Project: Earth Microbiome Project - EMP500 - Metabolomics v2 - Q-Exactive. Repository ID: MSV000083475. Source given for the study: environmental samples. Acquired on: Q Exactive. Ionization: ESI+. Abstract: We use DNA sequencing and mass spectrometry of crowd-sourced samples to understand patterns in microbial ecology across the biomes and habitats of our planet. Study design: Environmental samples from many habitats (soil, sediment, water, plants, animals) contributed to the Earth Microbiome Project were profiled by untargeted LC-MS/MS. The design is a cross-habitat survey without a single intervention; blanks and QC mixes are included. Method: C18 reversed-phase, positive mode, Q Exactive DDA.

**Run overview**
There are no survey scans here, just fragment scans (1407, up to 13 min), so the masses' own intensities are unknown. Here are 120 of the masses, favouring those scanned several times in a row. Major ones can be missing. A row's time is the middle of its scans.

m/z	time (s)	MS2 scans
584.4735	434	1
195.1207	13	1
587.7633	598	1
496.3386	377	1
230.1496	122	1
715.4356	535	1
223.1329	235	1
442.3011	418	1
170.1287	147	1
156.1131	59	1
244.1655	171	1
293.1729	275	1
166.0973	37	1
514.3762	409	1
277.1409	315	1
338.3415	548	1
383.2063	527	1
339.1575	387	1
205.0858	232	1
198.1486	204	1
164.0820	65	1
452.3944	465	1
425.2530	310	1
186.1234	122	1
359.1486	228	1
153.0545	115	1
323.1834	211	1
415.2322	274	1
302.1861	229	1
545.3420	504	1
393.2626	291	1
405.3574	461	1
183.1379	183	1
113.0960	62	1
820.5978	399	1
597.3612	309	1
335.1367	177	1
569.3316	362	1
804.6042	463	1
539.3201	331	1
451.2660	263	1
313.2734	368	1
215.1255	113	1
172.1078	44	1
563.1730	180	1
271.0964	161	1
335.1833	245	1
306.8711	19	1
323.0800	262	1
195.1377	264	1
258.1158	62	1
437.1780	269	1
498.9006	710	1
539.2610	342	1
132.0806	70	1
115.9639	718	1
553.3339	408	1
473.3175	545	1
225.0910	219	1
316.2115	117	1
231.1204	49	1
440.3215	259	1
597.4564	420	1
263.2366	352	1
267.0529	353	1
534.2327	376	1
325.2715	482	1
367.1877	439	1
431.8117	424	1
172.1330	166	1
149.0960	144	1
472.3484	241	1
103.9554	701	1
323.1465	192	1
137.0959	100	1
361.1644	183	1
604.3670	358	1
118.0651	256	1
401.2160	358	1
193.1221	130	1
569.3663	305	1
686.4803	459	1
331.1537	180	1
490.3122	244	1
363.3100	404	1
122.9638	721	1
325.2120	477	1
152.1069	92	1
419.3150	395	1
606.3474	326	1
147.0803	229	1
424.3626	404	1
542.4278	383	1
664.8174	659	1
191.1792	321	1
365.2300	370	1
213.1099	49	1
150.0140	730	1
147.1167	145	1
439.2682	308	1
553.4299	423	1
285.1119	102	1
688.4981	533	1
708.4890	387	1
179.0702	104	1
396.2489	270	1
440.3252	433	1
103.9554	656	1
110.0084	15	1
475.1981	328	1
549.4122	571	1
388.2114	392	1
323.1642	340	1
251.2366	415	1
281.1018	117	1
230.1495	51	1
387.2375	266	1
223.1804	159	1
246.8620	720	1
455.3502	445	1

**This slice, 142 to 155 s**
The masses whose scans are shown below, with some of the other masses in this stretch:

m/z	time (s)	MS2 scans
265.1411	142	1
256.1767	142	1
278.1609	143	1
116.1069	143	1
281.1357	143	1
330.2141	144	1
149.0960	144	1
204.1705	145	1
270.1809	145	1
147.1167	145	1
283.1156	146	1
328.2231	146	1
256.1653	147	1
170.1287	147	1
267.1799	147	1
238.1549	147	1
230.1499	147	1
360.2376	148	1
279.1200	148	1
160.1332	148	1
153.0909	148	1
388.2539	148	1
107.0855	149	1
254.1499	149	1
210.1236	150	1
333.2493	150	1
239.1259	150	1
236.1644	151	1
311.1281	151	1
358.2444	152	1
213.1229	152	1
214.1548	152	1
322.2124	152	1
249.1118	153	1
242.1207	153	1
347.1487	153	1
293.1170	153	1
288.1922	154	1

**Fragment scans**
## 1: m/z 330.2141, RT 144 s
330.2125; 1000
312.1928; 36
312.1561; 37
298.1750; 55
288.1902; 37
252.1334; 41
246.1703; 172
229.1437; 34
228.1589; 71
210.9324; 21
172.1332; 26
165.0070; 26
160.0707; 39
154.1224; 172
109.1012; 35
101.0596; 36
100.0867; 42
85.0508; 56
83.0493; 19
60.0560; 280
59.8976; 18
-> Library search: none. Formula: undetermined. By mass alone: 172.1332 C9H18NO2+, 154.1224 C9H16NO+, 109.1012 C8H13+, 101.0596 C5H9O2+, 100.0867 C4H10N3+, 83.0493 C5H7O+.

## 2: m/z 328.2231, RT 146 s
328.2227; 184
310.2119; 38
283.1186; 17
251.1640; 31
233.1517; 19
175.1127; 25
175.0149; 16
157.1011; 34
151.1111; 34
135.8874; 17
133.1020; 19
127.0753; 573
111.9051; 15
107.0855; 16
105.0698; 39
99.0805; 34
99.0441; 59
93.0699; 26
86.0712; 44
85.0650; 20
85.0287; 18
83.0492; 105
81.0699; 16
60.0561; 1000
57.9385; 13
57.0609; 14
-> Tentative composition C16H30N3O4+. Estimated probability 0.87.
Peak formulas, by exact mass:
83.0492 = C5H7O+
86.0712 = C3H8N3+
99.0441 = C5H7O2+
127.0753 = C7H11O2+
328.2227 = C16H30N3O4+ precursor

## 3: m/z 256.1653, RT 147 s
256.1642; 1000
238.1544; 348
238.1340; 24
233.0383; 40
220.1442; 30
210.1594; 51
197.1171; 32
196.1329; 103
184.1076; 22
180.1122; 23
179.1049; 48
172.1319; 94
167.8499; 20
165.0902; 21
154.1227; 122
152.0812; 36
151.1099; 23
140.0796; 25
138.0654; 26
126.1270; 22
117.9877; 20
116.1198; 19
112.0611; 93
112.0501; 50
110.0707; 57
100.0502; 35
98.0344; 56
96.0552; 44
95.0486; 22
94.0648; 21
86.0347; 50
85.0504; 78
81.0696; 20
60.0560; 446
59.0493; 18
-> C12H22N3O3+; most likely C12H21N3O3 as [M+H]+. No structure assigned. Estimated probability 0.92.
Peak formulas, by exact mass:
81.0696 = C6H9+
94.0648 = C6H8N+
95.0486 = C6H7O+
96.0552 = C4H6N3+
98.0344 = C3H4N3O+
100.0502 = C3H6N3O+
110.0707 = C5H8N3+
112.0501 = C4H6N3O+
126.1270 = C8H16N+
138.0654 = C6H8N3O+
152.0812 = C7H10N3O+
154.1227 = C9H16NO+
165.0902 = C10H13O2+
179.1049 = C9H13N3O+•
180.1122 = C9H14N3O+
184.1076 = C8H14N3O2+
196.1329 = C11H18NO2+
197.1171 = C11H17O3+
210.1594 = C11H20N3O+
220.1442 = C12H18N3O+
238.1544 = C12H20N3O2+
256.1642 = C12H22N3O3+ precursor

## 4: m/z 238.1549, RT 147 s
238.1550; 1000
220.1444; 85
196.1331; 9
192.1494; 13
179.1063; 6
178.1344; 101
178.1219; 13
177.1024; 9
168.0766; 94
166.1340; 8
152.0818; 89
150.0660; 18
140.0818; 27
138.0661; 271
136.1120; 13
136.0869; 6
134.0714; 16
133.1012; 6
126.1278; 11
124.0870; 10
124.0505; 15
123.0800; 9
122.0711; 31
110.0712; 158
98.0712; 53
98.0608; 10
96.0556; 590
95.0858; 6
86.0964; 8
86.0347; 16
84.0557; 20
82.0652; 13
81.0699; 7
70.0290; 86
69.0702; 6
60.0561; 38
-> Appears at about the same time as scan 3, and together they fit one molecule, C12H21N3O3, as [M+H]+ there and [M+H-H2O]+ here. The ion is then C12H20N3O2+.
Peak formulas, by exact mass:
70.0290 = C3H4NO+
96.0556 = C4H6N3+
98.0712 = C4H8N3+
110.0712 = C5H8N3+
122.0711 = C6H8N3+
138.0661 = C6H8N3O+
140.0818 = C6H10N3O+
152.0818 = C7H10N3O+
168.0766 = C7H10N3O2+
178.1344 = C10H16N3+
220.1444 = C12H18N3O+
238.1550 = C12H20N3O2+ precursor

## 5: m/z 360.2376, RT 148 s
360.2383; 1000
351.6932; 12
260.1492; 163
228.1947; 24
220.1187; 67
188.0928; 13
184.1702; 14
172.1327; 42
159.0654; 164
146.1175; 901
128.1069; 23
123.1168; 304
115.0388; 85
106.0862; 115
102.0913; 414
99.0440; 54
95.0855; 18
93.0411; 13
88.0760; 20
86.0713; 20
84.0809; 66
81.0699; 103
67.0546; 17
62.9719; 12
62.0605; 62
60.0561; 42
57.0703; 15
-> C18H34NO6+; most likely C18H33NO6 as [M+H]+. No structure assigned. Estimated probability 0.98.
Peak formulas, by exact mass:
62.0605 = C2H8NO+
81.0699 = C6H9+
84.0809 = C5H10N+
99.0440 = C5H7O2+
102.0913 = C5H12NO+
106.0862 = C4H12NO2+
115.0388 = C5H7O3+
123.1168 = C9H15+
146.1175 = C7H16NO2+
159.0654 = C7H11O4+
172.1327 = C9H18NO2+
220.1187 = C9H18NO5+
260.1492 = C12H22NO5+
360.2383 = C18H34NO6+ precursor
Candidates for C18H33NO6 [M+H]+, with the chance of each:
COC(=O)CCC(=O)OC1CC(C)(C)N(OCC(C)(C)O)C(C)(C)C1 (4%)
CC(C)(O)CON1C(C)(C)CC(OC(=O)CCCC(=O)O)CC1(C)C (3%)
CC1(C)CC(O)CC(C)(C)N1CCOCCOC(=O)CCCC(=O)O (in silico) (3%)
something else (90%)

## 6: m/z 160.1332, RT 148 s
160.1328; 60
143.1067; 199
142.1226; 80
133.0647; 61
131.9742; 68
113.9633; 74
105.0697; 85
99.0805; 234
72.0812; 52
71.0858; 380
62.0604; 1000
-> Composition C8H18NO2+; not identified further. Estimated probability 1.00. Likely class: Organonitrogen compounds.
Peak formulas, by exact mass:
62.0604 = C2H8NO+
71.0858 = C5H11+
72.0812 = C4H10N+
99.0805 = C6H11O+
142.1226 = C8H16NO+
143.1067 = C8H15O2+
160.1328 = C8H18NO2+ precursor

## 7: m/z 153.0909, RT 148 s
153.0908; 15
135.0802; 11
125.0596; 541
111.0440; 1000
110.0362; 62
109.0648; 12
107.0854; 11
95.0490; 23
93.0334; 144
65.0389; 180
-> Composition C9H13O2+; not identified further. Estimated probability 1.00.
Peak formulas, by exact mass:
65.0389 = C5H5+
93.0334 = C6H5O+
111.0440 = C6H7O2+
125.0596 = C7H9O2+
153.0908 = C9H13O2+ precursor

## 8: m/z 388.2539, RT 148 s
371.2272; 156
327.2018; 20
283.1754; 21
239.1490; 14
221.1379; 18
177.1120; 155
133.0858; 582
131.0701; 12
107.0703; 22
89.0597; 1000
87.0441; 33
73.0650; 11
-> C16H34O9, seen as [M+NH4]+; assigned to Octaethylene glycol, OCCOCCOCCOCCOCCOCCOCCOCCO. Estimated probability 0.91. Likely class: Organooxygen compounds.
Peak formulas, by exact mass:
89.0597 = C4H9O2+
133.0858 = C6H13O3+
177.1120 = C8H17O4+
371.2272 = C16H35O9+
Candidates for C16H34O9 [M+NH4]+, with the chance of each:
Octaethylene glycol, OCCOCCOCCOCCOCCOCCOCCOCCO (91%)
something else (9%)

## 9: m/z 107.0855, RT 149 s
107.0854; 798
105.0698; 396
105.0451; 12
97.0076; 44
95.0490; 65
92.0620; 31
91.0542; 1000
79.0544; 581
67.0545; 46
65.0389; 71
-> Composition C8H11+; not identified further. Estimated probability 1.00.
Peak formulas, by exact mass:
65.0389 = C5H5+
67.0545 = C5H7+
79.0544 = C6H7+
91.0542 = C7H7+
107.0854 = C8H11+ precursor

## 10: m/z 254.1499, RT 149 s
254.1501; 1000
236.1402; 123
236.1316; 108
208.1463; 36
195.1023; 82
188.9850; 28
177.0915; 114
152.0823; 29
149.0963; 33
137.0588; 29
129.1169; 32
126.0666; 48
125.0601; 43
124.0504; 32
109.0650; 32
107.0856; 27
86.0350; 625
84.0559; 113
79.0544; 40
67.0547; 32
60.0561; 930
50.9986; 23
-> Tentative composition C12H20N3O3+. Estimated probability 0.61.
Peak formulas, by exact mass:
79.0544 = C6H7+
84.0559 = C3H6N3+
125.0601 = C7H9O2+
126.0666 = C5H8N3O+
177.0915 = C11H13O2+
195.1023 = C11H15O3+
236.1402 = C12H18N3O2+
254.1501 = C12H20N3O3+ precursor

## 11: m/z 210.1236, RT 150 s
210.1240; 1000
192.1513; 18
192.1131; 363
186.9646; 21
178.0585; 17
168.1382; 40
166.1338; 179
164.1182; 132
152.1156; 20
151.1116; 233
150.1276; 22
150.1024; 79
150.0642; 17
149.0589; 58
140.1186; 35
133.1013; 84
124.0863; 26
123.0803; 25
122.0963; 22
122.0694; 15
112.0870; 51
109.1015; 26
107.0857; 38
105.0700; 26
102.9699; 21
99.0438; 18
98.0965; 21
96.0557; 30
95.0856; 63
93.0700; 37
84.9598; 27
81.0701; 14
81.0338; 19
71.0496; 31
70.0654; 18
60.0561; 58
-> Composition C10H16N3O2+; not identified further. Estimated probability 0.93.
Peak formulas, by exact mass:
70.0654 = C4H8N+
71.0496 = C4H7O+
81.0338 = C5H5O+
93.0700 = C7H9+
95.0856 = C7H11+
96.0557 = C4H6N3+
98.0965 = C6H12N+
99.0438 = C5H7O2+
105.0700 = C8H9+
107.0857 = C8H11+
109.1015 = C8H13+
112.0870 = C5H10N3+
122.0963 = C8H12N+
123.0803 = C8H11O+
124.0863 = C6H10N3+
140.1186 = C7H14N3+
149.0589 = C9H9O2+
150.1024 = C8H12N3+
164.1182 = C9H14N3+
166.1338 = C9H16N3+
192.1131 = C10H14N3O+
210.1240 = C10H16N3O2+ precursor

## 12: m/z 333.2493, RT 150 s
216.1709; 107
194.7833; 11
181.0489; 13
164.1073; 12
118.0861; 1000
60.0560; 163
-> Tentative composition C15H33N4O4+. This ion alone may not settle the call. Estimated probability 0.72.
Peak formulas, by exact mass:
118.0861 = C5H12NO2+
216.1709 = C10H22N3O2+

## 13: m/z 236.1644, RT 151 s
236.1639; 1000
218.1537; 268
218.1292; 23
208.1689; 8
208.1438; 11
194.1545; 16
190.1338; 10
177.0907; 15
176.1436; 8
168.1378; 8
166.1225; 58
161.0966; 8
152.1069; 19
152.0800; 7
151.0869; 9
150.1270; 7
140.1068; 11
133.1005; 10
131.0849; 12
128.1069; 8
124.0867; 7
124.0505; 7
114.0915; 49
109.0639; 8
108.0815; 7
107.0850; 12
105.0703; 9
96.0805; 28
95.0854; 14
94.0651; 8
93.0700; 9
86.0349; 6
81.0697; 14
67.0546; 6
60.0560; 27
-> Composition C14H22NO2+; not identified further. Estimated probability 1.00.
Peak formulas, by exact mass:
81.0697 = C6H9+
95.0854 = C7H11+
96.0805 = C6H10N+
107.0850 = C8H11+
114.0915 = C6H12NO+
131.0849 = C10H11+
140.1068 = C8H14NO+
152.1069 = C9H14NO+
166.1225 = C10H16NO+
177.0907 = C11H13O2+
194.1545 = C12H20NO+
218.1537 = C14H20NO+
236.1639 = C14H22NO2+ precursor

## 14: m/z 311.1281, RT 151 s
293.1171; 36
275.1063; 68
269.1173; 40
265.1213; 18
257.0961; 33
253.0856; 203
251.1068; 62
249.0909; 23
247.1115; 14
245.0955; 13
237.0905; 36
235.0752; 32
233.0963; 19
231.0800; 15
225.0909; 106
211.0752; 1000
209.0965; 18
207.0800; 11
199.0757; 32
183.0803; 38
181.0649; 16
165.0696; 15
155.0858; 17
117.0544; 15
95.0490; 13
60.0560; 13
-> Composition C19H19O4+; not identified further. Estimated probability 1.00.
Peak formulas, by exact mass:
211.0752 = C14H11O2+
225.0909 = C15H13O2+
251.1068 = C17H15O2+
253.0856 = C16H13O3+
269.1173 = C17H17O3+
275.1063 = C19H15O2+

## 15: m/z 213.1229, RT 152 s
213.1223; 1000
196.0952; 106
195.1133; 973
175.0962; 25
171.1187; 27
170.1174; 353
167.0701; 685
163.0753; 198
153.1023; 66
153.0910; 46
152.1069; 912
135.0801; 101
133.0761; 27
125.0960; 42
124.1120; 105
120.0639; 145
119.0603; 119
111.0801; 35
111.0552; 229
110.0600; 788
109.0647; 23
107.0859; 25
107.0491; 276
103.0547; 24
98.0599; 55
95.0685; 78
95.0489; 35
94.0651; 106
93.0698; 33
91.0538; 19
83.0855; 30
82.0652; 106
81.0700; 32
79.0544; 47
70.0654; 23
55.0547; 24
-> C10H17N2O3+; most likely C10H16N2O3 as [M+H]+. No structure assigned. Estimated probability 0.84.
Peak formulas, by exact mass:
79.0544 = C6H7+
82.0652 = C5H8N+
94.0651 = C6H8N+
98.0599 = C5H8NO+
107.0491 = C7H7O+
110.0600 = C6H8NO+
111.0552 = C5H7N2O+
119.0603 = C7H7N2+
124.1120 = C8H14N+
125.0960 = C8H13O+
135.0801 = C9H11O+
152.1069 = C9H14NO+
153.0910 = C9H13O2+
153.1023 = C8H13N2O+
167.0701 = C9H11O3+
170.1174 = C9H16NO2+
195.1133 = C10H15N2O2+
213.1223 = C10H17N2O3+ precursor

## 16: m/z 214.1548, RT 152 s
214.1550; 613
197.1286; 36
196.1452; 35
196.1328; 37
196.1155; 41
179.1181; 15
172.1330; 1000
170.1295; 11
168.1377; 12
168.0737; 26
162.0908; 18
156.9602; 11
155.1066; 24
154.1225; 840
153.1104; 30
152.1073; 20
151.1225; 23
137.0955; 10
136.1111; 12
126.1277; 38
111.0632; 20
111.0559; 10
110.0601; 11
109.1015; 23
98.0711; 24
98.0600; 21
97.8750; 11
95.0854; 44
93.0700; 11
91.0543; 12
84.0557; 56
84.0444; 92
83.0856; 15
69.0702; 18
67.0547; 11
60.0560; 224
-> Composition C10H20N3O2+; not identified further. Estimated probability 0.99.
Peak formulas, by exact mass:
84.0444 = C4H6NO+
84.0557 = C3H6N3+
95.0854 = C7H11+
154.1225 = C9H16NO+
172.1330 = C9H18NO2+
214.1550 = C10H20N3O2+ precursor

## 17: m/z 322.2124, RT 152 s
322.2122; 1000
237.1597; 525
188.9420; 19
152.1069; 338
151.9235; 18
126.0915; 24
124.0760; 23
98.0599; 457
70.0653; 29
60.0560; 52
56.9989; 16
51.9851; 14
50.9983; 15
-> C17H28N3O3+; most likely C17H27N3O3 as [M+H]+. No structure assigned. Estimated probability 0.72.
Peak formulas, by exact mass:
70.0653 = C4H8N+
98.0599 = C5H8NO+
124.0760 = C7H10NO+
126.0915 = C7H12NO+
152.1069 = C9H14NO+
237.1597 = C13H21N2O2+
322.2122 = C17H28N3O3+ precursor

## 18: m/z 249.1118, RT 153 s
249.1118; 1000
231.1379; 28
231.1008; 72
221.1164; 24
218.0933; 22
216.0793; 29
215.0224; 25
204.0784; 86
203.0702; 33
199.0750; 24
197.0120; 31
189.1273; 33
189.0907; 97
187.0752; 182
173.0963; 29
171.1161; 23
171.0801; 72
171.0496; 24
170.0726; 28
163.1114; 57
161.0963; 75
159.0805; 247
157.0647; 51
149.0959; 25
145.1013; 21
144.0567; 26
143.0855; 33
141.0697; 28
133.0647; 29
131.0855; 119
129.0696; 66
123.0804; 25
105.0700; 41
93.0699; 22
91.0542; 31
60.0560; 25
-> Composition C14H17O4+; not identified further. Estimated probability 1.00.
Peak formulas, by exact mass:
91.0542 = C7H7+
93.0699 = C7H9+
105.0700 = C8H9+
123.0804 = C8H11O+
129.0696 = C10H9+
131.0855 = C10H11+
133.0647 = C9H9O+
141.0697 = C11H9+
143.0855 = C11H11+
144.0567 = C10H8O+•
145.1013 = C11H13+
149.0959 = C10H13O+
157.0647 = C11H9O+
159.0805 = C11H11O+
161.0963 = C11H13O+
163.1114 = C11H15O+
170.0726 = C12H10O+•
171.0801 = C12H11O+
171.1161 = C13H15+
173.0963 = C12H13O+
187.0752 = C12H11O2+
189.0907 = C12H13O2+
199.0750 = C13H11O2+
203.0702 = C12H11O3+
204.0784 = C12H12O3+•
221.1164 = C13H17O3+
231.1008 = C14H15O3+
249.1118 = C14H17O4+ precursor

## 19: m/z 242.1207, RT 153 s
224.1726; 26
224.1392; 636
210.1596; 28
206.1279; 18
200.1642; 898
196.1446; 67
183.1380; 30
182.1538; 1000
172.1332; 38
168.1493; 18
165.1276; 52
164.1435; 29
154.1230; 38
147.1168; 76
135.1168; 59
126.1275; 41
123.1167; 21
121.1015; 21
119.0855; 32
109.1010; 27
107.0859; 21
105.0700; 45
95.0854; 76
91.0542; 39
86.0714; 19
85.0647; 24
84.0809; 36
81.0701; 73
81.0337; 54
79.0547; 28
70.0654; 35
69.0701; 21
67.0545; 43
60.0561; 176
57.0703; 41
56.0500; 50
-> Tentative composition C12H20NO2S+.

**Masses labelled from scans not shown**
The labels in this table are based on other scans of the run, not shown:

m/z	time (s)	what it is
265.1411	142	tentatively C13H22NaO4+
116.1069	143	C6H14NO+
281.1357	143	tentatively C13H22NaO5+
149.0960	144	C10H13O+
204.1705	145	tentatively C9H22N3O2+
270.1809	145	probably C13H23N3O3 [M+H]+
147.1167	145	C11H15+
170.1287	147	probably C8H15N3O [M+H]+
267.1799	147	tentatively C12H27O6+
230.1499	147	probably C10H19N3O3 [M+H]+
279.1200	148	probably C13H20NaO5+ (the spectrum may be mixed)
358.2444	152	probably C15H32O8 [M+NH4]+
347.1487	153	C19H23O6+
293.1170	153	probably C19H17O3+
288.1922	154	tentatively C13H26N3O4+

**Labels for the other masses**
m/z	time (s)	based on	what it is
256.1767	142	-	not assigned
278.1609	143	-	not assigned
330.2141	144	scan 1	not assigned
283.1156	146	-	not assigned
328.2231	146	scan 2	tentatively C16H30N3O4+
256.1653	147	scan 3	probably C12H21N3O3 [M+H]+
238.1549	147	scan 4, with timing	probably [M+H-H2O]+ of the molecule that gives 256.1653 (C12H21N3O3)
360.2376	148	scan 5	probably C18H33NO6 [M+H]+
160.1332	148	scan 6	C8H18NO2+
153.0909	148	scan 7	C9H13O2+
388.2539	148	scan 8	Octaethylene glycol, C16H34O9 [M+NH4]+, usually a lab contaminant
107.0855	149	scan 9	C8H11+
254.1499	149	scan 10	tentatively C12H20N3O3+
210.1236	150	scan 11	C10H16N3O2+
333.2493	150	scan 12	tentatively C15H33N4O4+
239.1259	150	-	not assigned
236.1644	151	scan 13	C14H22NO2+
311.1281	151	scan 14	C19H19O4+
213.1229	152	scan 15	probably C10H16N2O3 [M+H]+
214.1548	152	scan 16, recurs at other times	C10H20N3O2+ (perhaps background, or a peak's tail)
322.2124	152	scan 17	probably C17H27N3O3 [M+H]+
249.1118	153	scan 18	C14H17O4+
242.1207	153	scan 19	tentatively C12H20NO2S+

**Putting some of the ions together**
- At 147 s, 2 masses probably come from one molecule, C12H21N3O3: 256.1653 [M+H]+ and 238.1549 [M+H-H2O]+.